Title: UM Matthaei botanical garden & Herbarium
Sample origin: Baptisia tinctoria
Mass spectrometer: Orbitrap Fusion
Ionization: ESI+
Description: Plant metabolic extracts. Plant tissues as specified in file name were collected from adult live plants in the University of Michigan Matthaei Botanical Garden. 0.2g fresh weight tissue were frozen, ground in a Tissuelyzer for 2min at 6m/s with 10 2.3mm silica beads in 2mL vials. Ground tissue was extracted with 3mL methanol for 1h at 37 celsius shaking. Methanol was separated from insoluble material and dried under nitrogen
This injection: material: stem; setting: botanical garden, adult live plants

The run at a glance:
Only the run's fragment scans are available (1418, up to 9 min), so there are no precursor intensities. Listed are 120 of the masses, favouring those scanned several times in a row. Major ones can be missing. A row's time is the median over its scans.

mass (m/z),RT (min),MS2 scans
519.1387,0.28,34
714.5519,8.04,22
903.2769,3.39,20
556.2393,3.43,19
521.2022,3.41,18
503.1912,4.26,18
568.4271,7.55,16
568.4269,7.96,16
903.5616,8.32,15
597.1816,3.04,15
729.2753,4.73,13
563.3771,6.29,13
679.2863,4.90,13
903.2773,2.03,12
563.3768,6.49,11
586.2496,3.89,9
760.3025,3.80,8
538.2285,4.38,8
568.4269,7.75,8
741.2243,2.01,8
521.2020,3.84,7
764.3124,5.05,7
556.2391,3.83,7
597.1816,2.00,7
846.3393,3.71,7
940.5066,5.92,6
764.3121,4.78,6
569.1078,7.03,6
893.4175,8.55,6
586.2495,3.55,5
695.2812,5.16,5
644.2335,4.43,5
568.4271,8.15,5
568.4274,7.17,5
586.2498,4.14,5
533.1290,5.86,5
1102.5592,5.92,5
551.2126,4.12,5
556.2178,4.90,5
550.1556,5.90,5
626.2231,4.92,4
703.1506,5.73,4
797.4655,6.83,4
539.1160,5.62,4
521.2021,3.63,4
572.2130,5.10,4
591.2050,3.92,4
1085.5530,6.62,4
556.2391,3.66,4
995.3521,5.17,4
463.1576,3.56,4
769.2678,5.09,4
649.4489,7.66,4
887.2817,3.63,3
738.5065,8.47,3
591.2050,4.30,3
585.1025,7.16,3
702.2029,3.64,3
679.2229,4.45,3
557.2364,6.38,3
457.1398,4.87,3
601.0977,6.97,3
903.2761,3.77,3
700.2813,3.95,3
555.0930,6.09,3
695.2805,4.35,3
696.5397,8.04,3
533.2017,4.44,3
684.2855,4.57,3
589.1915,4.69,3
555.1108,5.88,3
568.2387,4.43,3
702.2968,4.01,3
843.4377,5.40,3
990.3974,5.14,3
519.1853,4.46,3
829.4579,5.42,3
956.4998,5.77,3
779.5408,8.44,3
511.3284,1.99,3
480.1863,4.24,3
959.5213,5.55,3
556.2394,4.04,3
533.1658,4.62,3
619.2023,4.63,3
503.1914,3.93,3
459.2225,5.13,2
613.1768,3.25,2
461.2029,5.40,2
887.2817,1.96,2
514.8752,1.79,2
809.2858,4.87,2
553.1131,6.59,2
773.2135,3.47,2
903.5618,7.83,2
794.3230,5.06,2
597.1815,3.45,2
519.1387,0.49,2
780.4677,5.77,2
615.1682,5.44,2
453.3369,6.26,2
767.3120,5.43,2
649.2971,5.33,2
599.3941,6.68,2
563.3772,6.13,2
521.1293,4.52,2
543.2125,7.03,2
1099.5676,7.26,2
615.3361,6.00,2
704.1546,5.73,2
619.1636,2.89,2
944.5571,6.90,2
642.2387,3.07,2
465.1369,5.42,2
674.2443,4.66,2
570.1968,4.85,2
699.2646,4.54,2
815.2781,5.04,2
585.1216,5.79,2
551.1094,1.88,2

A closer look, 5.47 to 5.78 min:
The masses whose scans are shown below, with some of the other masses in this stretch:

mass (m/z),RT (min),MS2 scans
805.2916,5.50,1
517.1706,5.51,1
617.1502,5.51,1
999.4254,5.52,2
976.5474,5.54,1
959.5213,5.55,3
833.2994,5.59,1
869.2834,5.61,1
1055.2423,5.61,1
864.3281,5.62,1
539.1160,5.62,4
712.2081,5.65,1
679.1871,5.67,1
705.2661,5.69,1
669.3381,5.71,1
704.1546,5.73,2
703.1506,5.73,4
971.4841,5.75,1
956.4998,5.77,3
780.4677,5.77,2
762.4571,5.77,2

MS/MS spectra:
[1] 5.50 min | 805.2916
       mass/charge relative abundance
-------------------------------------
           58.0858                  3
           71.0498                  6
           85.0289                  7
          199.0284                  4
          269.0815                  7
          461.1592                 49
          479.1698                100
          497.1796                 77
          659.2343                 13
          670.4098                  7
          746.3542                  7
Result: Mass differences fit C6H10O4 to 659.2343. Fragments with one fitting formula: 85.0289 C4H5O2+.

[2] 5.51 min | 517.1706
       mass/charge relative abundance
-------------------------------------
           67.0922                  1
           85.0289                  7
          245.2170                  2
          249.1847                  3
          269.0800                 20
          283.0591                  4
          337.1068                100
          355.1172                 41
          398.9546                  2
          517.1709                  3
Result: Ion formula probably C26H29O11+.
Assigned peaks:
517.1709 = precursor
355.1172 = C20H19O6+ (loss of C6H10O5)
337.1068 = C20H17O5+ (loss of C6H12O6)
269.0800 = C16H13O4+
85.0289 = C4H5O2+

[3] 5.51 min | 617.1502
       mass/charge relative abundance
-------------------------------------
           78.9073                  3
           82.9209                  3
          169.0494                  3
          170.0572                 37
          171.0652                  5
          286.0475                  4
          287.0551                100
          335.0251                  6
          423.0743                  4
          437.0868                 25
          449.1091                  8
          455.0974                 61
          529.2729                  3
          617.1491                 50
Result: Best formula C29H28O15 as [M+H]+; not identified further.
Assigned peaks:
617.1491 = precursor
455.0974 = C23H19O10+ (loss of C6H10O5)
449.1091 = C21H21O11+ (loss of C8H8O4)
437.0868 = C23H17O9+ (loss of C6H12O6)
335.0251 = C11H11O12+
287.0551 = C15H11O6+
171.0652 = C8H11O4+
170.0572 = C8H10O4+•

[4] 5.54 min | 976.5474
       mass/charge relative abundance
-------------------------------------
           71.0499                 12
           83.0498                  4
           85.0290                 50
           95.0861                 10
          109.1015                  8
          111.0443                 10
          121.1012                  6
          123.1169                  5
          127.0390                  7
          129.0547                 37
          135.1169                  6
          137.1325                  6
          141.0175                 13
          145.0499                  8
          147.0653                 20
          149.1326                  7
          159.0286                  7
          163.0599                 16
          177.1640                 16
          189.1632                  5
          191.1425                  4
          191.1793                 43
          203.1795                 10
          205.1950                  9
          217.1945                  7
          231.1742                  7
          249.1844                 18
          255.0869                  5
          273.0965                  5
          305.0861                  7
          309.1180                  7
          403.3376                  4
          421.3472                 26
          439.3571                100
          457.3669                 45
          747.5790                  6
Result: [M+NH4]+ of C48H78O19; a weak lead is CC1OC(OC2C(OC3C(OC4CCC5(C)C(CCC6(C)C5CC=C5C7CC(C)(CO)C(O)C(O)C7(C)CCC56C)C4(C)C)OC(C(=O)O)C(O)C3O)OC(CO)C(O)C2O)C(O)C(O)C1O or something close to it.
Assigned peaks:
747.5790 = C45H79O8+
457.3669 = C30H49O3+
439.3571 = C30H47O2+
421.3472 = C30H45O+
309.1180 = C12H21O9+
305.0861 = C12H17O9+
273.0965 = C12H17O7+
255.0869 = C12H15O6+
249.1844 = C16H25O2+
231.1742 = C16H23O+
217.1945 = C16H25+
205.1950 = C15H25+
203.1795 = C15H23+
191.1793 = C14H23+
191.1425 = C13H19O+
189.1632 = C14H21+
177.1640 = C13H21+
163.0599 = C6H11O5+
159.0286 = C6H7O5+
149.1326 = C11H17+
147.0653 = C6H11O4+
145.0499 = C6H9O4+
141.0175 = C6H5O4+
137.1325 = C10H17+
135.1169 = C10H15+
129.0547 = C6H9O3+
127.0390 = C6H7O3+
123.1169 = C9H15+
121.1012 = C9H13+
111.0443 = C6H7O2+
109.1015 = C8H13+
95.0861 = C7H11+
85.0290 = C4H5O2+
71.0499 = C4H7O+

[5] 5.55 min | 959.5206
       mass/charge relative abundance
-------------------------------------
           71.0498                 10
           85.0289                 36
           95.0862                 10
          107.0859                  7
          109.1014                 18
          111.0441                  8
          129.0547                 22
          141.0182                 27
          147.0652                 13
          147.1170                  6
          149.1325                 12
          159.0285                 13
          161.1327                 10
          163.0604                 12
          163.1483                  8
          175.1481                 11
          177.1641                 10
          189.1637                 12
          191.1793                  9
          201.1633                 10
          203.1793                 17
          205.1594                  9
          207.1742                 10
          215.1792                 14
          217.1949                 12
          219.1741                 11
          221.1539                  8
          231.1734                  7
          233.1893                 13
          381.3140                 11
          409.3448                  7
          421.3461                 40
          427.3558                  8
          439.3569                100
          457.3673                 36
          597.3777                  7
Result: Comes out with scan 4, and together they fit one molecule, C48H78O19, as [M+NH4]+ there and [M+H]+ here. So this ion is probably C48H79O19+.
Assigned peaks:
597.3777 = C36H53O7+
457.3673 = C30H49O3+
439.3569 = C30H47O2+
427.3558 = C29H47O2+
421.3461 = C30H45O+
233.1893 = C16H25O+
221.1539 = C14H21O2+
219.1741 = C15H23O+
217.1949 = C16H25+
215.1792 = C16H23+
207.1742 = C14H23O+
205.1594 = C14H21O+
203.1793 = C15H23+
201.1633 = C15H21+
191.1793 = C14H23+
189.1637 = C14H21+
177.1641 = C13H21+
175.1481 = C13H19+
163.1483 = C12H19+
163.0604 = C6H11O5+
161.1327 = C12H17+
159.0285 = C6H7O5+
149.1325 = C11H17+
147.1170 = C11H15+
147.0652 = C6H11O4+
141.0182 = C6H5O4+
129.0547 = C6H9O3+
111.0441 = C6H7O2+
109.1014 = C8H13+
107.0859 = C8H11+
95.0862 = C7H11+
85.0289 = C4H5O2+
71.0498 = C4H7O+
Possible structures for C48H78O19 [M+H]+ (probability):
20% CC1OC(OC2C(OC3C(OC4CCC5(C)C(CCC6(C)C5CC=C5C7CC(C)(CO)CC(O)C7(C)CCC56C)C4(C)CO)OC(C(=O)O)C(O)C3O)OC(CO)C(O)C2O)C(O)C(O)C1O
10% soyasaponin A3, CC1OC(OC2C(OC3C(OC4CCC5(C)C(CCC6(C)C5CC=C5C7CC(C)(C)C(O)C(O)C7(C)CCC56C)C4(C)CO)OC(C(=O)O)C(O)C3O)OC(CO)C(O)C2O)C(O)C(O)C1O
70% something else

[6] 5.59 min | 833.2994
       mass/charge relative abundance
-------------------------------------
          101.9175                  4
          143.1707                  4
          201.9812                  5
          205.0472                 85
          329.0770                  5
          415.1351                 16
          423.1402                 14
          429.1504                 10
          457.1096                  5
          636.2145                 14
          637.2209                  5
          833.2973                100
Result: Likely formula C42H50O16 ([M+Na]+, ion C42H50NaO16+).
Assigned peaks:
833.2973 = precursor
457.1096 = C21H22NaO10+
423.1402 = C22H24NaO7+
415.1351 = C20H24NaO8+
205.0472 = C9H10NaO4+
Possible structures for C42H50O16 [M+Na]+ (probability):
50% COc1cc(C(O)C(CO)Oc2c(OC)cc(C(O)C(CO)Oc3c(OC)cc(C4Oc5c(OC)cc(C=CCO)cc5C4CO)cc3OC)cc2OC)ccc1O
5% COc1cc(C(O)C(CO)Oc2c(OC)cc(C3OCC4C(c5cc(OC)c(OC(CO)C(O)c6ccc(O)c(OC)c6)c(OC)c5)OCC34)cc2OC)ccc1O
4% Phyllostadimer A, COc1cc(C(O)C2COC(c3cc(OC)c(O)c(OC)c3)C(C3COC(C(O)c4ccc(O)c(OC)c4)COC3c3cc(OC)c(O)c(OC)c3)CO2)ccc1O
4% COc1cc(C(O)C(CO)Oc2c(OC)cc(C3OCC4C(c5cc(OC)c(OC(CO)C(O)c6cccc(O)c6OC)c(OC)c5)OCC34)cc2OC)ccc1O
37% something else

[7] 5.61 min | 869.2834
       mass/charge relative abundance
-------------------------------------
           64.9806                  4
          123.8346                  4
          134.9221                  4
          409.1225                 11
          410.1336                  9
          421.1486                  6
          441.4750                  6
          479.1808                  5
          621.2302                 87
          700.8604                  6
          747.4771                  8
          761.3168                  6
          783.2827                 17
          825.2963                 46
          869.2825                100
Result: Likely formula C41H50O19 ([M+Na]+, ion C41H50NaO19+). Likely class: Lignan glycosides. This ion alone may not settle the call.
Assigned peaks:
869.2825 = precursor
825.2963 = C40H50NaO17+ (loss of CO2)
783.2827 = C38H48NaO16+ (loss of C3H2O3)
621.2302 = C32H38NaO11+
410.1336 = C21H23NaO7+•
409.1225 = C30H17O2+

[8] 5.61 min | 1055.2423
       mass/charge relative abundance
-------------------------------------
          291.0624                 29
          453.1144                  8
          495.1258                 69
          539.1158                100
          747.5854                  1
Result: Ion formula C50H48NaO24+; adduct and structure open. Much of the strong signal is not assigned to this ion.

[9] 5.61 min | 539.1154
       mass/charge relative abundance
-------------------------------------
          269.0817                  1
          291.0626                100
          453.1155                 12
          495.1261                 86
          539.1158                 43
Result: [M+Na]+ of C25H24O12; a weak lead is 6'-Malonyl Ononin, COc1ccc(-c2coc3cc(OC4OC(COC(=O)CC(=O)O)C(O)C(O)C4O)ccc3c2=O)cc1 or something close to it. Likely class: Isoflavonoids.
Assigned peaks:
539.1158 = precursor
495.1261 = C24H24NaO10+ (loss of CO2)
453.1155 = C22H22NaO9+ (loss of C3H2O3)
291.0626 = C16H12NaO4+

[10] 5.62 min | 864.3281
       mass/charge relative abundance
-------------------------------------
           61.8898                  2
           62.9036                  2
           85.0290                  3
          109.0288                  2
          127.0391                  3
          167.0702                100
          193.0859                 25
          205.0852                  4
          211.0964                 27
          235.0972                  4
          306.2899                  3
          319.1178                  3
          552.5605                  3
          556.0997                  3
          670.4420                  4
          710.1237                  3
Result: Appears at about the same time as scan 7, and together they fit one molecule, C41H50O19, as [M+Na]+ there and [M+NH4]+ here. The ion is then C41H54NO19+.
Assigned peaks:
235.0972 = C13H15O4+
211.0964 = C11H15O4+
193.0859 = C11H13O3+
167.0702 = C9H11O3+

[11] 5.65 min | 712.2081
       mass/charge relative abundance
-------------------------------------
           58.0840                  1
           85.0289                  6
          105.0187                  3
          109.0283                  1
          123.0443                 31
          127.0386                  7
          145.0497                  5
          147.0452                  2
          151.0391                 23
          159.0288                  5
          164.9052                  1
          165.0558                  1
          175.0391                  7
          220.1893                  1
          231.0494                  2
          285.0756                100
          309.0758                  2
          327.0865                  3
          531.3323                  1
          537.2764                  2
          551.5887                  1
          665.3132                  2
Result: Likely formula C31H34O18 ([M+NH4]+, ion C31H38NO18+). Likely class: Isoflavonoids.
Assigned peaks:
285.0756 = C16H13O5+
175.0391 = C10H7O3+
159.0288 = C6H7O5+
151.0391 = C8H7O3+
145.0497 = C6H9O4+
127.0386 = C6H7O3+
123.0443 = C7H7O2+
85.0289 = C4H5O2+

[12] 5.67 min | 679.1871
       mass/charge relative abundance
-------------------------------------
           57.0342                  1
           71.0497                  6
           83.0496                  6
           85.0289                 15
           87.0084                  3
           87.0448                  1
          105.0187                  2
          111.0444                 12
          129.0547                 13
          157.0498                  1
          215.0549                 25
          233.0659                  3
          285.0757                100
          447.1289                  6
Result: Likely formula C31H34O17 ([M+H]+, ion C31H35O17+).
Assigned peaks:
447.1289 = C22H23O10+
285.0757 = C16H13O5+
215.0549 = C9H11O6+
129.0547 = C6H9O3+
111.0444 = C6H7O2+
85.0289 = C4H5O2+
83.0496 = C5H7O+
71.0497 = C4H7O+

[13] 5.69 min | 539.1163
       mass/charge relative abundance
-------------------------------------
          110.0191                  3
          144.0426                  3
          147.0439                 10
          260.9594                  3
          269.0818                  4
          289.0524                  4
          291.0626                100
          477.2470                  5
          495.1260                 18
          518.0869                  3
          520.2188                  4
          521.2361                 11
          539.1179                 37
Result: Likely formula C25H24O12 ([M+Na]+, ion C25H24NaO12+).
Assigned peaks:
539.1179 = precursor
495.1260 = C24H24NaO10+ (loss of CO2)
291.0626 = C16H12NaO4+
147.0439 = C9H7O2+

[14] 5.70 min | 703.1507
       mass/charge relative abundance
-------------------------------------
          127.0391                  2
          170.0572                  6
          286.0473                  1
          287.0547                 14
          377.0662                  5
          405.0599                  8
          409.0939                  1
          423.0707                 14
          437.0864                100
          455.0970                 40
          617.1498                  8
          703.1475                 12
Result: Ion C32H31O18+; neutral C32H30O18, RDBE 18; structure open.
Assigned peaks:
703.1475 = precursor
617.1498 = C29H29O15+ (loss of C3H2O3)
455.0970 = C23H19O10+
437.0864 = C23H17O9+
423.0707 = C22H15O9+
405.0599 = C22H13O8+
377.0662 = C21H13O7+
287.0547 = C15H11O6+

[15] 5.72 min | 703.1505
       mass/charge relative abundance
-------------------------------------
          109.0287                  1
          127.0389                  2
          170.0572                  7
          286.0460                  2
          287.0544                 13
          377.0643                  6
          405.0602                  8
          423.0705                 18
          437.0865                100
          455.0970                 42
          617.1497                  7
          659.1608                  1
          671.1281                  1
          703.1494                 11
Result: Formula C32H30O18 ([M+H]+), rings plus double bonds: 18. No structure assigned.
Assigned peaks:
703.1494 = precursor
617.1497 = C29H29O15+ (loss of C3H2O3)
455.0970 = C23H19O10+
437.0865 = C23H17O9+
423.0705 = C22H15O9+
405.0602 = C22H13O8+
287.0544 = C15H11O6+

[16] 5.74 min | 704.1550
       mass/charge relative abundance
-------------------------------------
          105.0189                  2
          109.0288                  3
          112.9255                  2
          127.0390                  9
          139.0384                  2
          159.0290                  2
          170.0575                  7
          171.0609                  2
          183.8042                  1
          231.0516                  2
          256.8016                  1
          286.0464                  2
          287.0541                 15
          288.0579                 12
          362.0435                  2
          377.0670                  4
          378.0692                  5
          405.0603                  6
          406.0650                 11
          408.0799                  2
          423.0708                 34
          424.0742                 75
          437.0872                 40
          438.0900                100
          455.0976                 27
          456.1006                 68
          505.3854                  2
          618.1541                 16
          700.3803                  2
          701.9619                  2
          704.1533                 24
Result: Mass differences fit C3H2O3 to 618.1541. Fragments with one fitting formula: 127.0390 C6H7O3+.

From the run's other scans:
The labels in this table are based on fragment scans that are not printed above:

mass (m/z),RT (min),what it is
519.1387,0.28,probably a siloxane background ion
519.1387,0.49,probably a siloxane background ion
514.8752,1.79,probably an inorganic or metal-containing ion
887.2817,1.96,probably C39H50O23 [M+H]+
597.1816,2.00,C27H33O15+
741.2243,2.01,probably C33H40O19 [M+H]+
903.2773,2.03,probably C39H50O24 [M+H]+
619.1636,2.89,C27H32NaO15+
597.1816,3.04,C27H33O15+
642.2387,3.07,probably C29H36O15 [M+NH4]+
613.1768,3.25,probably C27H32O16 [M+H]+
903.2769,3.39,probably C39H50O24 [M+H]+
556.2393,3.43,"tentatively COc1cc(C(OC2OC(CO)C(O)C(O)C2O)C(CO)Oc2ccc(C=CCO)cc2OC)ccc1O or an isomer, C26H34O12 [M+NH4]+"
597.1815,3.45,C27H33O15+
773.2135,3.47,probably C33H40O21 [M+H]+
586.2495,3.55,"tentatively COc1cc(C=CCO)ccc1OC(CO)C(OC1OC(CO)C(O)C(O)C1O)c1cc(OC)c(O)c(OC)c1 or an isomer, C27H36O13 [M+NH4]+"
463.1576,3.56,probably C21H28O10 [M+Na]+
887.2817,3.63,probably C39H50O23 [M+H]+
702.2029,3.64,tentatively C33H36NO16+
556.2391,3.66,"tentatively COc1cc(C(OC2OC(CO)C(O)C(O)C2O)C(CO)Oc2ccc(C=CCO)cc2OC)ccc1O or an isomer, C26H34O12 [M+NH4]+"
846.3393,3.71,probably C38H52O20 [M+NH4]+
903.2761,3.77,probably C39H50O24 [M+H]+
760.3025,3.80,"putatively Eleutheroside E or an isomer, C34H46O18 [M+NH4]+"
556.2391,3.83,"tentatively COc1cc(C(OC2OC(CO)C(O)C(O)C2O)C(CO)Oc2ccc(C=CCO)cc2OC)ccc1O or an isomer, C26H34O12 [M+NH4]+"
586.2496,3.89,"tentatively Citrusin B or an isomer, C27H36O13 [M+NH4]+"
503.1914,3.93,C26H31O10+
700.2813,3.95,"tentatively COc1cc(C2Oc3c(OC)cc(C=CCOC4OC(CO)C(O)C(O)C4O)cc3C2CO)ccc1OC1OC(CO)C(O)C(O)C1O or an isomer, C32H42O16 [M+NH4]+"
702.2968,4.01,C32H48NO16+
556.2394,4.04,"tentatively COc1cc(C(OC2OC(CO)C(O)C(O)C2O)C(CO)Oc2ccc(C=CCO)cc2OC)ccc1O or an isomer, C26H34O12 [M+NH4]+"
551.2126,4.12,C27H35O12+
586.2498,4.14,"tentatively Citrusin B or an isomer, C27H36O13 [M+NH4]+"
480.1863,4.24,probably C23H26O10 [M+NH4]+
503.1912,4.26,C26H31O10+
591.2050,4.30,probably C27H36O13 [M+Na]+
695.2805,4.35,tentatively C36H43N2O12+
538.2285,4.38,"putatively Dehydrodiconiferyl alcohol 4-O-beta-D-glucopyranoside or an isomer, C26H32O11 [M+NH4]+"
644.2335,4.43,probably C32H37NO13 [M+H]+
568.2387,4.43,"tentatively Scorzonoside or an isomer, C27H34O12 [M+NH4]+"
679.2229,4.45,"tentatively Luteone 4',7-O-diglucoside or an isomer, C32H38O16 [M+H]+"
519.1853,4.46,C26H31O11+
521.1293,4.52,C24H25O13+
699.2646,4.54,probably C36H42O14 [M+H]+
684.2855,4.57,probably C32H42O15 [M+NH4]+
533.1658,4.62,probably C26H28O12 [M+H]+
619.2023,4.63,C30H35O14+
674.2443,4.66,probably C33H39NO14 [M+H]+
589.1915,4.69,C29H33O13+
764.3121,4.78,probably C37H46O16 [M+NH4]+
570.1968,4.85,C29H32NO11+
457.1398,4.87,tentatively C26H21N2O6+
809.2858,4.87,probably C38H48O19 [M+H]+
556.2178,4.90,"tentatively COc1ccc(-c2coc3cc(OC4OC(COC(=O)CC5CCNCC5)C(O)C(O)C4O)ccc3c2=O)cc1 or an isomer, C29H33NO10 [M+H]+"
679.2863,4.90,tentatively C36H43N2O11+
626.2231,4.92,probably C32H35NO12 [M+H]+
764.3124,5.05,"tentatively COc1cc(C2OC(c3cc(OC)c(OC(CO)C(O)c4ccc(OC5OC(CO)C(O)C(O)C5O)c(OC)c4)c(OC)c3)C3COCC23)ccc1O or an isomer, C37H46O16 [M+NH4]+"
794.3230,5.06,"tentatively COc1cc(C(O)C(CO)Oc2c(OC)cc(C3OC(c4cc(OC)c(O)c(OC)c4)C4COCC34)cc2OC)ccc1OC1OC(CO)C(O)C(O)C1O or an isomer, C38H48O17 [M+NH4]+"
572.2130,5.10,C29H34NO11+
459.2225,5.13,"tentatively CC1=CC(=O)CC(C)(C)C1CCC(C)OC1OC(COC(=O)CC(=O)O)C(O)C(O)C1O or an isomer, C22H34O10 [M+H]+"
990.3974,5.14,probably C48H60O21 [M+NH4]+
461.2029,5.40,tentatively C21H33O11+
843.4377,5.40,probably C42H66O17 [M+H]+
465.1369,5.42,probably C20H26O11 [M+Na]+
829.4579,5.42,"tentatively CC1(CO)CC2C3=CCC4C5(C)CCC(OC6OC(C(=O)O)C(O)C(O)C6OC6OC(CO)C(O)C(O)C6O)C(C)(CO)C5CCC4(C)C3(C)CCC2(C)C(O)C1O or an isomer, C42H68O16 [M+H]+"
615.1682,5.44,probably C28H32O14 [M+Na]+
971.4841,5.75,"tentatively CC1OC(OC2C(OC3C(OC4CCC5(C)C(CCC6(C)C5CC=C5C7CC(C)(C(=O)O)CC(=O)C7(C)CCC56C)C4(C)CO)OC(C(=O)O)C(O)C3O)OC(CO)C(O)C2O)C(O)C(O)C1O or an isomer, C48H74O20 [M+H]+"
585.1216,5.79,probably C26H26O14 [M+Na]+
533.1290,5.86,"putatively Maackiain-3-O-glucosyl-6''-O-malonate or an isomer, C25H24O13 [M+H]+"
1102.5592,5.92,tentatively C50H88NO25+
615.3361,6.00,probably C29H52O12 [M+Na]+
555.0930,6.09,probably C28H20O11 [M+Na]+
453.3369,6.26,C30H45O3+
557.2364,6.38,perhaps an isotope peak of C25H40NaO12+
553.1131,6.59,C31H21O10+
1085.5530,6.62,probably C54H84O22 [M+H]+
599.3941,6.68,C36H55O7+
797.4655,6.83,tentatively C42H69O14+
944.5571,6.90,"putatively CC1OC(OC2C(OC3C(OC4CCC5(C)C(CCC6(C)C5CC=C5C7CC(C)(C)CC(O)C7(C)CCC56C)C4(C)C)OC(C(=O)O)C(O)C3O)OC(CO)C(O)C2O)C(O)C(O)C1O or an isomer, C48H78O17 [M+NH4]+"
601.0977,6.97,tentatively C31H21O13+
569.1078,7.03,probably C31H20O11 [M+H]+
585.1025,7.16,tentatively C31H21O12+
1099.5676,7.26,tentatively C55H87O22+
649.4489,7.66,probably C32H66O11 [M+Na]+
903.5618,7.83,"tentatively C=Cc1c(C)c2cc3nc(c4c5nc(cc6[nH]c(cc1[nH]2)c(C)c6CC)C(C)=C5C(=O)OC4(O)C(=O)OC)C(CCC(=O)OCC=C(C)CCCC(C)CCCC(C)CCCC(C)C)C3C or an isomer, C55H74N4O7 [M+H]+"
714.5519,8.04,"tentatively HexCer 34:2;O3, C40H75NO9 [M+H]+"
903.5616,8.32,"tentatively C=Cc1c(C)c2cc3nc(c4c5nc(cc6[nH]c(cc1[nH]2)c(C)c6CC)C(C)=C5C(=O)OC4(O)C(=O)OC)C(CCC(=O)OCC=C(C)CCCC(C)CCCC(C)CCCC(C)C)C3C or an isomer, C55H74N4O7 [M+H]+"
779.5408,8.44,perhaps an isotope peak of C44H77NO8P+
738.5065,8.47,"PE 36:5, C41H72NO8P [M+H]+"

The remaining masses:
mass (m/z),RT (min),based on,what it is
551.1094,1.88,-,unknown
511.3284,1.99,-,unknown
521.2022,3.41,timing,probably [M+H-H2O]+ of the molecule that gives 556.2393 (C26H34O12)
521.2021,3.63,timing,probably [M+H-H2O]+ of the molecule that gives 556.2391 (C26H34O12)
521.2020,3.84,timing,probably [M+H-H2O]+ of the molecule that gives 556.2391 (C26H34O12)
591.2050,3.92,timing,probably [M+Na]+ of the molecule that gives 586.2496 (tentatively Citrusin B or an isomer)
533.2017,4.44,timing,probably [M+H-H2O]+ of the molecule that gives 568.2387 (tentatively Scorzonoside or an isomer)
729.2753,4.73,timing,probably [M+H-H2O]+ of the molecule that gives 764.3121 (C37H46O16)
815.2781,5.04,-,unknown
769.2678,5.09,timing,probably [M+Na]+ of the molecule that gives 764.3124 (C37H46O16)
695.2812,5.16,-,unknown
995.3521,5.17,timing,probably [M+Na]+ of the molecule that gives 990.3974 (C48H60O21)
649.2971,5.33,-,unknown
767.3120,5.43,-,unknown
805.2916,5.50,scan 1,unknown
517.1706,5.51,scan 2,tentatively C26H29O11+
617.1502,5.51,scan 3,probably C29H28O15 [M+H]+
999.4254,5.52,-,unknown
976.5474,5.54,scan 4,"tentatively CC1OC(OC2C(OC3C(OC4CCC5(C)C(CCC6(C)C5CC=C5C7CC(C)(CO)C(O)C(O)C7(C)CCC56C)C4(C)C)OC(C(=O)O)C(O)C3O)OC(CO)C(O)C2O)C(O)C(O)C1O or an isomer, C48H78O19 [M+NH4]+"
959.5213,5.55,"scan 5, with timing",probably [M+H]+ of the molecule that gives 976.5474 (C48H78O19)
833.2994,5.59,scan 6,probably C42H50O16 [M+Na]+
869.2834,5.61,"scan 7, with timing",probably [M+Na]+ of the molecule that gives 864.3281 (C41H50O19)
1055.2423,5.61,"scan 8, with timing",probably [2M+Na]+ of the molecule that gives 539.1160 (tentatively 6'-Malonyl Ononin or an isomer)
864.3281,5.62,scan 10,probably C41H50O19 [M+NH4]+
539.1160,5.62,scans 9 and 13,"tentatively 6'-Malonyl Ononin or an isomer, C25H24O12 [M+Na]+"
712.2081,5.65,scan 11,probably C31H34O18 [M+NH4]+
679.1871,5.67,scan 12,probably C31H34O17 [M+H]+
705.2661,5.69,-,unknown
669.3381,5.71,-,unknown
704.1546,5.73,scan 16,unknown
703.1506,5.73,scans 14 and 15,probably C32H30O18 [M+H]+
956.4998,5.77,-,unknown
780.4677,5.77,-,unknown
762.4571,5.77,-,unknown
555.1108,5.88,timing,probably [M+Na]+ of the molecule that gives 533.1290 (putatively Maackiain-3-O-glucosyl-6''-O-malonate or an isomer)
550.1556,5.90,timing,probably [M+NH4]+ of the molecule that gives 533.1290 (putatively Maackiain-3-O-glucosyl-6''-O-malonate or an isomer)
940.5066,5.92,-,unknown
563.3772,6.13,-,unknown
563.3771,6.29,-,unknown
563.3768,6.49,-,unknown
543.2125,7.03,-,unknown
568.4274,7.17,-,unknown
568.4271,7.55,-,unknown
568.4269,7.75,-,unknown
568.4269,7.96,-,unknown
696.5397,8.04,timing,probably [M+H-H2O]+ of the molecule that gives 714.5519 (tentatively HexCer 34:2;O3)
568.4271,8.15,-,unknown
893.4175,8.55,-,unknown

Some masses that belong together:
- At 3.43 min, 2 masses probably come from one molecule, tentatively COc1cc(C(OC2OC(CO)C(O)C(O)C2O)C(CO)Oc2ccc(C=CCO)cc2OC)ccc1O or an isomer (C26H34O12): 556.2393 [M+NH4]+ and 521.2022 [M+H-H2O]+.
- At 3.66 min, 2 masses probably come from one molecule, tentatively COc1cc(C(OC2OC(CO)C(O)C(O)C2O)C(CO)Oc2ccc(C=CCO)cc2OC)ccc1O or an isomer (C26H34O12): 556.2391 [M+NH4]+ and 521.2021 [M+H-H2O]+.
- At 3.83 min, 2 masses probably come from one molecule, tentatively COc1cc(C(OC2OC(CO)C(O)C(O)C2O)C(CO)Oc2ccc(C=CCO)cc2OC)ccc1O or an isomer (C26H34O12): 556.2391 [M+NH4]+ and 521.2020 [M+H-H2O]+.
- At 3.89 min, 2 masses probably come from one molecule, tentatively Citrusin B or an isomer (C27H36O13): 586.2496 [M+NH4]+ and 591.2050 [M+Na]+.
- At 4.43 min, 2 masses probably come from one molecule, tentatively Scorzonoside or an isomer (C27H34O12): 568.2387 [M+NH4]+ and 533.2017 [M+H-H2O]+.
- At 4.78 min, 2 masses probably come from one molecule, C37H46O16: 764.3121 [M+NH4]+ and 729.2753 [M+H-H2O]+.
- At 5.05 min, 2 masses probably come from one molecule, tentatively COc1cc(C2OC(c3cc(OC)c(OC(CO)C(O)c4ccc(OC5OC(CO)C(O)C(O)C5O)c(OC)c4)c(OC)c3)C3COCC23)ccc1O or an isomer (C37H46O16): 764.3124 [M+NH4]+ and 769.2678 [M+Na]+.
- At 5.14 min, 2 masses probably come from one molecule, C48H60O21: 990.3974 [M+NH4]+ and 995.3521 [M+Na]+.
- At 5.54 min, 2 masses probably come from one molecule, tentatively CC1OC(OC2C(OC3C(OC4CCC5(C)C(CCC6(C)C5CC=C5C7CC(C)(CO)C(O)C(O)C7(C)CCC56C)C4(C)C)OC(C(=O)O)C(O)C3O)OC(CO)C(O)C2O)C(O)C(O)C1O or an isomer (C48H78O19): 976.5474 [M+NH4]+ and 959.5213 [M+H]+.
- At 5.62 min, 2 masses probably come from one molecule, C41H50O19: 864.3281 [M+NH4]+ and 869.2834 [M+Na]+.
- At 5.62 min, 2 masses probably come from one molecule, tentatively 6'-Malonyl Ononin or an isomer (C25H24O12): 539.1160 [M+Na]+ and 1055.2423 [2M+Na]+.
- At 5.86 min, 3 masses probably come from one molecule, putatively Maackiain-3-O-glucosyl-6''-O-malonate or an isomer (C25H24O13): 533.1290 [M+H]+, 555.1108 [M+Na]+ and 550.1556 [M+NH4]+.
- At 8.04 min, 2 masses probably come from one molecule, tentatively HexCer 34:2;O3 (C40H75NO9): 714.5519 [M+H]+ and 696.5397 [M+H-H2O]+.